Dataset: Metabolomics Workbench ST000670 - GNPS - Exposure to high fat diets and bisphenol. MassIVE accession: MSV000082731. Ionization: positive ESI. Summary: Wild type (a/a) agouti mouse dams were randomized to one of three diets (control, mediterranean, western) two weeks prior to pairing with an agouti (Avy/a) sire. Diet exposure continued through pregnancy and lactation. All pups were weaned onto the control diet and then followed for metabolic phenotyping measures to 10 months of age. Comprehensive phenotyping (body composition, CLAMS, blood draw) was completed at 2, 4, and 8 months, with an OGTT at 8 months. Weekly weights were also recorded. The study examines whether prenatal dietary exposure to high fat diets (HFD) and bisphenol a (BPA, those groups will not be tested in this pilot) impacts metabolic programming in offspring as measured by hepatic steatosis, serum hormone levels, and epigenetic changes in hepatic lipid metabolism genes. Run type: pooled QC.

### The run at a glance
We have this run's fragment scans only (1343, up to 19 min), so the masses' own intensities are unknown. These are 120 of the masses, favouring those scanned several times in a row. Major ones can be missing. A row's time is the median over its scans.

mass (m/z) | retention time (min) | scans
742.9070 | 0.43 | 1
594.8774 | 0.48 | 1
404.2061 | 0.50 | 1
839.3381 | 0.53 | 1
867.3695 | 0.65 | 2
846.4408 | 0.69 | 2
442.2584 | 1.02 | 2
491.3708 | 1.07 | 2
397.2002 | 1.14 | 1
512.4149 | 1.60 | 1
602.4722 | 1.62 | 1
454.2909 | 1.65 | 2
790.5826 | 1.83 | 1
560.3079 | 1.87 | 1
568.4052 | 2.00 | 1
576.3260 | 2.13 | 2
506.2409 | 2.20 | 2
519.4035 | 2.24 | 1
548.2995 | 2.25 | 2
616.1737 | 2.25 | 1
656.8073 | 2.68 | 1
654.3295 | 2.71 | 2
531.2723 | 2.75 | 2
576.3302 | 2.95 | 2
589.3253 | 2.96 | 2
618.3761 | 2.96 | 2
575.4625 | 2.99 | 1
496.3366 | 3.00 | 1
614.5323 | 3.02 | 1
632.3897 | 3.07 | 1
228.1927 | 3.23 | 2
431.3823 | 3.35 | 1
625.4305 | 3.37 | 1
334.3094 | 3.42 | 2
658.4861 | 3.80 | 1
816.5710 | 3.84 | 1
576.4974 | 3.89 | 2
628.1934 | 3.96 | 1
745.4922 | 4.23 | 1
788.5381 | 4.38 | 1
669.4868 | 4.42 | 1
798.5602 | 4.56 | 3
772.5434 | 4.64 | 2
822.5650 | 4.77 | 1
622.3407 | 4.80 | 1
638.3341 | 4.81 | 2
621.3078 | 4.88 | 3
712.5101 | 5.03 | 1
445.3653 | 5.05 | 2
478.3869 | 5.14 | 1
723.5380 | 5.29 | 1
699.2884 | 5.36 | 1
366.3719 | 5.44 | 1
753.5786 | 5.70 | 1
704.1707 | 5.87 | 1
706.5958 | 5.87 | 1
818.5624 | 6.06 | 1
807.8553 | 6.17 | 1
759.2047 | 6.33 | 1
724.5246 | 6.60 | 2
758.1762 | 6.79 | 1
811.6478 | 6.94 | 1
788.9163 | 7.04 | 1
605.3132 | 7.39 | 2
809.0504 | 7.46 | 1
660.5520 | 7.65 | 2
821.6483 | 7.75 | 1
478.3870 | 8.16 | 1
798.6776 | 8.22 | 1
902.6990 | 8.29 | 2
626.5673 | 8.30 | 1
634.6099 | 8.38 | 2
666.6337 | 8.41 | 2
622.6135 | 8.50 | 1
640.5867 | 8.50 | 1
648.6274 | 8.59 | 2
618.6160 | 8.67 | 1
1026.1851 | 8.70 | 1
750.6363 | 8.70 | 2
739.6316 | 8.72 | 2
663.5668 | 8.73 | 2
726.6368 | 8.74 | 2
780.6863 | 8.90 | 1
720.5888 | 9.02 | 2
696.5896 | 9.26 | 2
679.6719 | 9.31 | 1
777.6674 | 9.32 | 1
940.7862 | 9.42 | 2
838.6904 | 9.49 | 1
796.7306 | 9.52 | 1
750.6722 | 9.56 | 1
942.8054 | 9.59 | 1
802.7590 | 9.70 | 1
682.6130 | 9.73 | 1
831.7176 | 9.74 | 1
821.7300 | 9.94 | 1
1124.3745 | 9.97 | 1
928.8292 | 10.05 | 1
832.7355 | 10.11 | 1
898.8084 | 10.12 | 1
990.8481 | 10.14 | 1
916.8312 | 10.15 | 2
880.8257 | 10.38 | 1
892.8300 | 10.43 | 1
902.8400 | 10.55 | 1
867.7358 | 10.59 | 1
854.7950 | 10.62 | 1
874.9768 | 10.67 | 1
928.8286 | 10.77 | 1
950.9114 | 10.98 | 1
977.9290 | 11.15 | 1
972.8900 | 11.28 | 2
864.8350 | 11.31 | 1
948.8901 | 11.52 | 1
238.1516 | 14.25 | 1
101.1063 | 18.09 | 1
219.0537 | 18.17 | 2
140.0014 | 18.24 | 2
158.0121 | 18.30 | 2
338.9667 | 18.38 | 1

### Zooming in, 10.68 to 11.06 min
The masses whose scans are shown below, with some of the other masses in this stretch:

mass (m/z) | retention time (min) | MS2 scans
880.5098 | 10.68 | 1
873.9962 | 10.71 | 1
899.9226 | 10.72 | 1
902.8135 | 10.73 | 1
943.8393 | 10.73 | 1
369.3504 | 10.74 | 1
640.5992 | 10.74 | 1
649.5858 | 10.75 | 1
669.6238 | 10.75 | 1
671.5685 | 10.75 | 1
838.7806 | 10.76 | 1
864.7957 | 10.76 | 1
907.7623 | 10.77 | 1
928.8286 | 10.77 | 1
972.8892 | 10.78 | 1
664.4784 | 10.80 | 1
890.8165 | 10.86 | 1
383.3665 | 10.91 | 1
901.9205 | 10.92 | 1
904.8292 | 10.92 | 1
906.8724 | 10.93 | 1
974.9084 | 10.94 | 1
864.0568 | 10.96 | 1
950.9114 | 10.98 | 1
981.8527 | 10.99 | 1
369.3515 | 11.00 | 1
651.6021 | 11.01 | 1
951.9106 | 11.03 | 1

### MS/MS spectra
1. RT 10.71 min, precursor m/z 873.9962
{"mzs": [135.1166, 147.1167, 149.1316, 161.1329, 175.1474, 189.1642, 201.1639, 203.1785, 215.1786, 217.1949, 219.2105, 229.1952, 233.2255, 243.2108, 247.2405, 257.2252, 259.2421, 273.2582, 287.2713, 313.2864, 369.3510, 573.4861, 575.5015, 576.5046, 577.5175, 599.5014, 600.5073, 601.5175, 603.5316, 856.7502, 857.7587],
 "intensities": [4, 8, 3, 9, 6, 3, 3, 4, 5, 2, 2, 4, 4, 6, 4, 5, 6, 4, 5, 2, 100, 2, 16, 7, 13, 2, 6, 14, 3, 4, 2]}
Fragments with one fitting formula: 161.1329 C12H17+, 147.1167 C11H15+.

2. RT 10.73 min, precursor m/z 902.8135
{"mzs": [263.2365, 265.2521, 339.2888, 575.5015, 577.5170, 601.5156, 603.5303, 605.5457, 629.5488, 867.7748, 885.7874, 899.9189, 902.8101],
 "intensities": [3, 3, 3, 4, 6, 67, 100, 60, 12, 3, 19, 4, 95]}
Level 3: TG 54:3 | C57H104O6 | [M+NH4]+.
Peak assignments:
- m/z 575.5015 C37H67O4+
- m/z 577.5170 C37H69O4+
- m/z 601.5156 C39H69O4+
- m/z 603.5303 C39H71O4+
- m/z 629.5488 C41H73O4+
- m/z 885.7874 C57H105O6+ (loss of NH3)
- m/z 902.8101 C57H108NO6+ precursor

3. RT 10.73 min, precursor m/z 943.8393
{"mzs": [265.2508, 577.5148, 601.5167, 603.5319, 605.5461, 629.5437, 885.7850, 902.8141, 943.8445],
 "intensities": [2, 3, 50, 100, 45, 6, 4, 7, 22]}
Ion formula C59H111N2O6+; adduct and structure open. This ion alone may not settle the call.
Peak assignments:
- m/z 629.5437 C36H73N2O6+
- m/z 885.7850 C57H105O6+ (loss of C2H6N2)
- m/z 902.8141 C57H108NO6+ (loss of C2H3N)
- m/z 943.8445 C59H111N2O6+ precursor

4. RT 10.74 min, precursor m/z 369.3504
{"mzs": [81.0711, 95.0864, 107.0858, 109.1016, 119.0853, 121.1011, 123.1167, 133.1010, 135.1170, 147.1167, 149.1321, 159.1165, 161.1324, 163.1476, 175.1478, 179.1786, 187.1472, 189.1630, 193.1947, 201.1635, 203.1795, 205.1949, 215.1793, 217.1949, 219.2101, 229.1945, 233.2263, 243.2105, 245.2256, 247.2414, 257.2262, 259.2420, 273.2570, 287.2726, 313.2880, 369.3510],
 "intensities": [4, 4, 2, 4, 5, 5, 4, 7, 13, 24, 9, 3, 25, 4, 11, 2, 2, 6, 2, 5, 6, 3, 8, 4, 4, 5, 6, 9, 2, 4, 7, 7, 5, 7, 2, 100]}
Ion formula C27H45+; adduct and structure open. Class: Steroids and steroid derivatives.
Peak assignments:
- m/z 95.0864 C7H11+
- m/z 107.0858 C8H11+
- m/z 109.1016 C8H13+
- m/z 119.0853 C9H11+
- m/z 121.1011 C9H13+
- m/z 123.1167 C9H15+
- m/z 133.1010 C10H13+
- m/z 135.1170 C10H15+
- m/z 147.1167 C11H15+
- m/z 149.1321 C11H17+
- m/z 159.1165 C12H15+
- m/z 161.1324 C12H17+
- m/z 163.1476 C12H19+
- m/z 175.1478 C13H19+ (loss of C14H26)
- m/z 179.1786 C13H23+ (loss of C14H22)
- m/z 187.1472 C14H19+ (loss of C13H26)
- m/z 189.1630 C14H21+ (loss of C13H24)
- m/z 193.1947 C14H25+ (loss of C13H20)
- m/z 201.1635 C15H21+ (loss of C12H24)
- m/z 203.1795 C15H23+ (loss of C12H22)
- m/z 205.1949 C15H25+ (loss of C12H20)
- m/z 215.1793 C16H23+ (loss of C11H22)
- m/z 217.1949 C16H25+ (loss of C11H20)
- m/z 219.2101 C16H27+ (loss of C11H18)
- m/z 229.1945 C17H25+ (loss of C10H20)
- m/z 233.2263 C17H29+ (loss of C10H16)
- m/z 243.2105 C18H27+ (loss of C9H18)
- m/z 245.2256 C18H29+ (loss of C9H16)
- m/z 247.2414 C18H31+ (loss of C9H14)
- m/z 257.2262 C19H29+ (loss of C8H16)
- m/z 259.2420 C19H31+ (loss of C8H14)
- m/z 273.2570 C20H33+ (loss of C7H12)
- m/z 287.2726 C21H35+ (loss of C6H10)
- m/z 313.2880 C23H37+ (loss of C4H8)
- m/z 369.3510 C27H45+ precursor

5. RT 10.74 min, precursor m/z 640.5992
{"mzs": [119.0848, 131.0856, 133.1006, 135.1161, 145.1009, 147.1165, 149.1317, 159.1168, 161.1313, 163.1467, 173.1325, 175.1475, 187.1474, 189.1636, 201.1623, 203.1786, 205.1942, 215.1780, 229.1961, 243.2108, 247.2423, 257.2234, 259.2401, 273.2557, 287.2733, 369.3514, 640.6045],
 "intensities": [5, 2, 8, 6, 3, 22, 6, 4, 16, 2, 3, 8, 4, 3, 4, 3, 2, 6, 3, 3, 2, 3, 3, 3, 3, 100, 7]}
Lipid: CE 16:1 (C43H74O2, [M+NH4]+).
Peak assignments:
- m/z 119.0848 C9H11+
- m/z 133.1006 C10H13+
- m/z 135.1161 C10H15+
- m/z 147.1165 C11H15+
- m/z 149.1317 C11H17+
- m/z 159.1168 C12H15+
- m/z 175.1475 C13H19+
- m/z 215.1780 C16H23+
- m/z 369.3514 C27H45+
- m/z 640.6045 C43H78NO2+ precursor

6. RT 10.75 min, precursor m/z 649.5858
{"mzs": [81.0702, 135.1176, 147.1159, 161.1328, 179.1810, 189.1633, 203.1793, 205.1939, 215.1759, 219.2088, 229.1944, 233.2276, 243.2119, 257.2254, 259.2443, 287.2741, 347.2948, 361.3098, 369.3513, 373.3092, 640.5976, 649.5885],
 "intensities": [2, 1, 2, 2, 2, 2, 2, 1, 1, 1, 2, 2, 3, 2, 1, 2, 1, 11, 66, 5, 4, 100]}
A weak lead: CE 18:2, C45H76O2, [M+H]+. A better scan would help confirm this.
Peak assignments:
- m/z 361.3098 C24H41O2+
- m/z 369.3513 C27H45+
- m/z 373.3092 C25H41O2+
- m/z 649.5885 C45H77O2+ precursor

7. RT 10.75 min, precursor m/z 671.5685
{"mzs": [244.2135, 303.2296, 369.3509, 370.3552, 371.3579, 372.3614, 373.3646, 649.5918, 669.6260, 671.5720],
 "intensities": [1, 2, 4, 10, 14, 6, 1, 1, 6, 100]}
Elutes with scan 6, and together they fit one molecule, C45H76O2, as [M+H]+ there and [M+Na]+ here. So this ion is probably C45H76NaO2+.

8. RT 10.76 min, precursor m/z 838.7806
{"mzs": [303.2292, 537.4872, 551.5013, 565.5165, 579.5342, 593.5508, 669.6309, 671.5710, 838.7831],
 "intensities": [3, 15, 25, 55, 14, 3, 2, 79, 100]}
Level 3: TG 49:0 | C52H100O6 | [M+NH4]+.
Peak assignments:
- m/z 537.4872 C34H65O4+
- m/z 551.5013 C35H67O4+
- m/z 565.5165 C36H69O4+
- m/z 579.5342 C37H71O4+
- m/z 838.7831 C52H104NO6+ precursor

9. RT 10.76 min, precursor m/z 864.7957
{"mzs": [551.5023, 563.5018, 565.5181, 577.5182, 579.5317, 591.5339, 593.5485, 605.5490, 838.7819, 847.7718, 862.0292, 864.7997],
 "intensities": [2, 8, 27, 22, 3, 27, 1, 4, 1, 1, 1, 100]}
Level 3: TG 51:1 | C54H102O6 | [M+NH4]+.
Peak assignments:
- m/z 551.5023 C35H67O4+
- m/z 563.5018 C36H67O4+
- m/z 565.5181 C36H69O4+
- m/z 577.5182 C37H69O4+
- m/z 579.5317 C37H71O4+
- m/z 591.5339 C38H71O4+
- m/z 605.5490 C39H73O4+
- m/z 838.7819 C52H104NO6+ (loss of C2H2)
- m/z 864.7997 C54H106NO6+ precursor

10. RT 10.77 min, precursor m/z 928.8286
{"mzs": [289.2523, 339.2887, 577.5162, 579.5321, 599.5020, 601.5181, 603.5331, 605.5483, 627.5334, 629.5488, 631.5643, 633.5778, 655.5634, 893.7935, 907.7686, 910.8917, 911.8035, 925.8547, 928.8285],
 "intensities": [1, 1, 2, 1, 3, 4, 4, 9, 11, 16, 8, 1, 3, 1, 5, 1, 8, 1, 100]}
Level 3: TG 56:4 | C59H106O6 | [M+NH4]+.
Peak assignments:
- m/z 289.2523 C20H33O+
- m/z 577.5162 C37H69O4+
- m/z 579.5321 C37H71O4+
- m/z 599.5020 C39H67O4+
- m/z 601.5181 C39H69O4+
- m/z 603.5331 C39H71O4+
- m/z 605.5483 C39H73O4+
- m/z 627.5334 C41H71O4+
- m/z 629.5488 C41H73O4+
- m/z 631.5643 C41H75O4+
- m/z 633.5778 C41H77O4+
- m/z 655.5634 C43H75O4+
- m/z 893.7935 C59H105O5+ (loss of H2O + NH3)
- m/z 911.8035 C59H107O6+ (loss of NH3)
- m/z 928.8285 C59H110NO6+ precursor

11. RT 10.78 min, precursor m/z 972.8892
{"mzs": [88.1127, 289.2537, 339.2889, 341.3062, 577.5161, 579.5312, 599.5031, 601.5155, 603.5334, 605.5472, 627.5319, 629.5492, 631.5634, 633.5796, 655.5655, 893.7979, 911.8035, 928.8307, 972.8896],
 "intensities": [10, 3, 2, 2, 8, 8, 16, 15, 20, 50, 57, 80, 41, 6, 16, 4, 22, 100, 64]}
Best ion formula, uncertain: C62H118NO6+.
Peak assignments:
- m/z 577.5161 C37H69O4+
- m/z 579.5312 C37H71O4+
- m/z 601.5155 C39H69O4+
- m/z 603.5334 C39H71O4+
- m/z 605.5472 C39H73O4+
- m/z 629.5492 C41H73O4+
- m/z 631.5634 C41H75O4+
- m/z 633.5796 C41H77O4+
- m/z 928.8307 C59H110NO6+ (loss of C3H8)
- m/z 972.8896 C62H118NO6+ precursor

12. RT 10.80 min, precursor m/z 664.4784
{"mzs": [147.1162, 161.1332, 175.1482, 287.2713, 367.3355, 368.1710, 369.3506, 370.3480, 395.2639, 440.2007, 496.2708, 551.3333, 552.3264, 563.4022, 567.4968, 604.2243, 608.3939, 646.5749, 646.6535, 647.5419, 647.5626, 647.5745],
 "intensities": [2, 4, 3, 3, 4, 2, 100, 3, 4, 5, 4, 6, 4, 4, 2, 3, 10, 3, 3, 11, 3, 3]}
Tentative formulas, best first: C38H66NO8+, score 0.13.

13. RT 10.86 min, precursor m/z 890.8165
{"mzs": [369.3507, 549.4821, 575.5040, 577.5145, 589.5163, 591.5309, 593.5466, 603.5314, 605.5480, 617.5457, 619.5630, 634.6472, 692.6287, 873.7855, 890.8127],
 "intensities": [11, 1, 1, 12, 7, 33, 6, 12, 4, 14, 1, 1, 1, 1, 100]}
triacylglycerol; TG 53:2; C56H104O6; [M+NH4]+.
Peak assignments:
- m/z 369.3507 C27H45+
- m/z 589.5163 C38H69O4+
- m/z 591.5309 C38H71O4+
- m/z 593.5466 C38H73O4+
- m/z 603.5314 C39H71O4+
- m/z 605.5480 C39H73O4+
- m/z 890.8127 C56H108NO6+ precursor

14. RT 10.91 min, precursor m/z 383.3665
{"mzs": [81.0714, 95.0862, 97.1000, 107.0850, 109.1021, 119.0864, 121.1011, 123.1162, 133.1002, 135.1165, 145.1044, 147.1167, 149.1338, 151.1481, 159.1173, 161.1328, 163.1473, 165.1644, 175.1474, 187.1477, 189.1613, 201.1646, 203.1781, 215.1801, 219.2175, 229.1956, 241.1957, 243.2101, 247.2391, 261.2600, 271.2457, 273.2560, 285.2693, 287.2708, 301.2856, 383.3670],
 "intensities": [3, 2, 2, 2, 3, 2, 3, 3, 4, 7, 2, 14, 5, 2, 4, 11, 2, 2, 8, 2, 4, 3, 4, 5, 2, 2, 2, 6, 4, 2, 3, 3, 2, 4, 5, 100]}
Ion formula C28H47+; adduct and structure open.
Peak assignments:
- m/z 95.0862 C7H11+
- m/z 107.0850 C8H11+
- m/z 109.1021 C8H13+
- m/z 119.0864 C9H11+
- m/z 121.1011 C9H13+
- m/z 123.1162 C9H15+
- m/z 133.1002 C10H13+
- m/z 135.1165 C10H15+
- m/z 147.1167 C11H15+
- m/z 151.1481 C11H19+
- m/z 159.1173 C12H15+
- m/z 161.1328 C12H17+
- m/z 163.1473 C12H19+
- m/z 165.1644 C12H21+
- m/z 175.1474 C13H19+
- m/z 187.1477 C14H19+ (loss of C14H28)
- m/z 201.1646 C15H21+ (loss of C13H26)
- m/z 203.1781 C15H23+ (loss of C13H24)
- m/z 215.1801 C16H23+ (loss of C12H24)
- m/z 229.1956 C17H25+ (loss of C11H22)
- m/z 241.1957 C18H25+ (loss of C10H22)
- m/z 243.2101 C18H27+ (loss of C10H20)
- m/z 273.2560 C20H33+ (loss of C8H14)
- m/z 383.3670 C28H47+ precursor

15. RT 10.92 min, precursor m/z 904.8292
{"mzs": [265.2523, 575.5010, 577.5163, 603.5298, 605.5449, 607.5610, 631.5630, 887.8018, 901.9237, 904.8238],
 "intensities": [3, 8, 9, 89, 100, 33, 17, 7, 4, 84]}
[M+NH4]+ of TG 54:2, C57H106O6 (rule-based lipid annotation).
Peak assignments:
- m/z 575.5010 C37H67O4+
- m/z 577.5163 C37H69O4+
- m/z 631.5630 C41H75O4+
- m/z 887.8018 C57H107O6+ (loss of NH3)
- m/z 904.8238 C57H110NO6+ precursor

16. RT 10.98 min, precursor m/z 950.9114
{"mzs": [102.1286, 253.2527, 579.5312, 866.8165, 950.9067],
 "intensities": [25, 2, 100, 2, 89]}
Ion formula C60H120NO6+; adduct and structure open. Class: Glycerolipids.
Peak assignments:
- m/z 579.5312 C37H71O4+
- m/z 950.9067 C60H120NO6+ precursor

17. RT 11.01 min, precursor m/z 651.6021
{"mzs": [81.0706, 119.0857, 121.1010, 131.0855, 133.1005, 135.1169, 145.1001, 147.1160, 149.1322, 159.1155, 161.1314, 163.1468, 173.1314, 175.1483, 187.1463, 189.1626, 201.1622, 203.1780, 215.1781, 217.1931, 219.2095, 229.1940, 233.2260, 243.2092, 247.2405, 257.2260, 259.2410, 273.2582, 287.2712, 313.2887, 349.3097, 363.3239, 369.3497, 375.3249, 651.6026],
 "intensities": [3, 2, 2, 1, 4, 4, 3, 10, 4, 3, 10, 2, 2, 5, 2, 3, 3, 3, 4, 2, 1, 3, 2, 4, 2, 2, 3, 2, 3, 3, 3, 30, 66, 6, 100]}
A weak lead: CE 18:1, C45H78O2, [M+H]+.
Peak assignments:
- m/z 81.0706 C6H9+
- m/z 133.1005 C10H13+
- m/z 135.1169 C10H15+
- m/z 147.1160 C11H15+
- m/z 149.1322 C11H17+
- m/z 161.1314 C12H17+
- m/z 175.1483 C13H19+
- m/z 189.1626 C14H21+
- m/z 203.1780 C15H23+
- m/z 215.1781 C16H23+
- m/z 229.1940 C17H25+
- m/z 243.2092 C18H27+
- m/z 259.2410 C19H31+
- m/z 287.2712 C21H35+
- m/z 349.3097 C23H41O2+
- m/z 363.3239 C24H43O2+
- m/z 369.3497 C27H45+
- m/z 375.3249 C25H43O2+
- m/z 651.6026 C45H79O2+ precursor

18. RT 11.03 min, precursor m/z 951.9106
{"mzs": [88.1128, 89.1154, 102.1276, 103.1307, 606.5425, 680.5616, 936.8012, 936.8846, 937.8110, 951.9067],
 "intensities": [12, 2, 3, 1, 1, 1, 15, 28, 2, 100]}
Ion formula C60H120NO6+; adduct and structure open. The selected precursor is its M+1 isotope peak.

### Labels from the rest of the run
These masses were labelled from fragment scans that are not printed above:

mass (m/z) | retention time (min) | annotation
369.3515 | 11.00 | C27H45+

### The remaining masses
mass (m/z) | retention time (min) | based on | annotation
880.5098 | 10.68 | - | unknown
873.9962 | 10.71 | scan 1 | unknown
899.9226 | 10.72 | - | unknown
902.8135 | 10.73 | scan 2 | TG 54:3, C57H104O6 [M+NH4]+
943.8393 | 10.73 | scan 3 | probably C59H111N2O6+
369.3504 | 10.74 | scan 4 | C27H45+
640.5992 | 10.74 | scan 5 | CE 16:1, C43H74O2 [M+NH4]+
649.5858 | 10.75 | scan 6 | tentatively CE 18:2, C45H76O2 [M+H]+
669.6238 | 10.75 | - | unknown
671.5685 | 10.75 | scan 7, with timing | probably [M+Na]+ of the molecule that gives 649.5858 (tentatively CE 18:2)
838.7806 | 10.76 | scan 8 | TG 49:0, C52H100O6 [M+NH4]+
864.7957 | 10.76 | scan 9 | TG 51:1, C54H102O6 [M+NH4]+
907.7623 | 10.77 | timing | probably [M+Na]+ of the molecule that gives 902.8135 (TG 54:3)
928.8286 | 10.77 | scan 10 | TG 56:4, C59H106O6 [M+NH4]+
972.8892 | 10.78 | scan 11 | tentatively C62H118NO6+
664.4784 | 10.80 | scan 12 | unknown
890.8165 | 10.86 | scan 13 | TG 53:2, C56H104O6 [M+NH4]+
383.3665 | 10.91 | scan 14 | C28H47+
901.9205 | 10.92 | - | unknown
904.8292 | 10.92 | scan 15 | TG 54:2, C57H106O6 [M+NH4]+
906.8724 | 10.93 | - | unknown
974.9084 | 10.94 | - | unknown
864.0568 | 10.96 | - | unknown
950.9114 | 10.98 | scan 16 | C60H120NO6+
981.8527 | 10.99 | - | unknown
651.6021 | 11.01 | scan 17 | tentatively CE 18:1, C45H78O2 [M+H]+
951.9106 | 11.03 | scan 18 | perhaps an isotope peak of C60H120NO6+

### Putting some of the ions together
- At 10.73 min, 2 masses probably come from one molecule, TG 54:3 (C57H104O6): 902.8135 [M+NH4]+ and 907.7623 [M+Na]+.
- At 10.75 min, 2 masses probably come from one molecule, tentatively CE 18:2 (C45H76O2): 649.5858 [M+H]+ and 671.5685 [M+Na]+.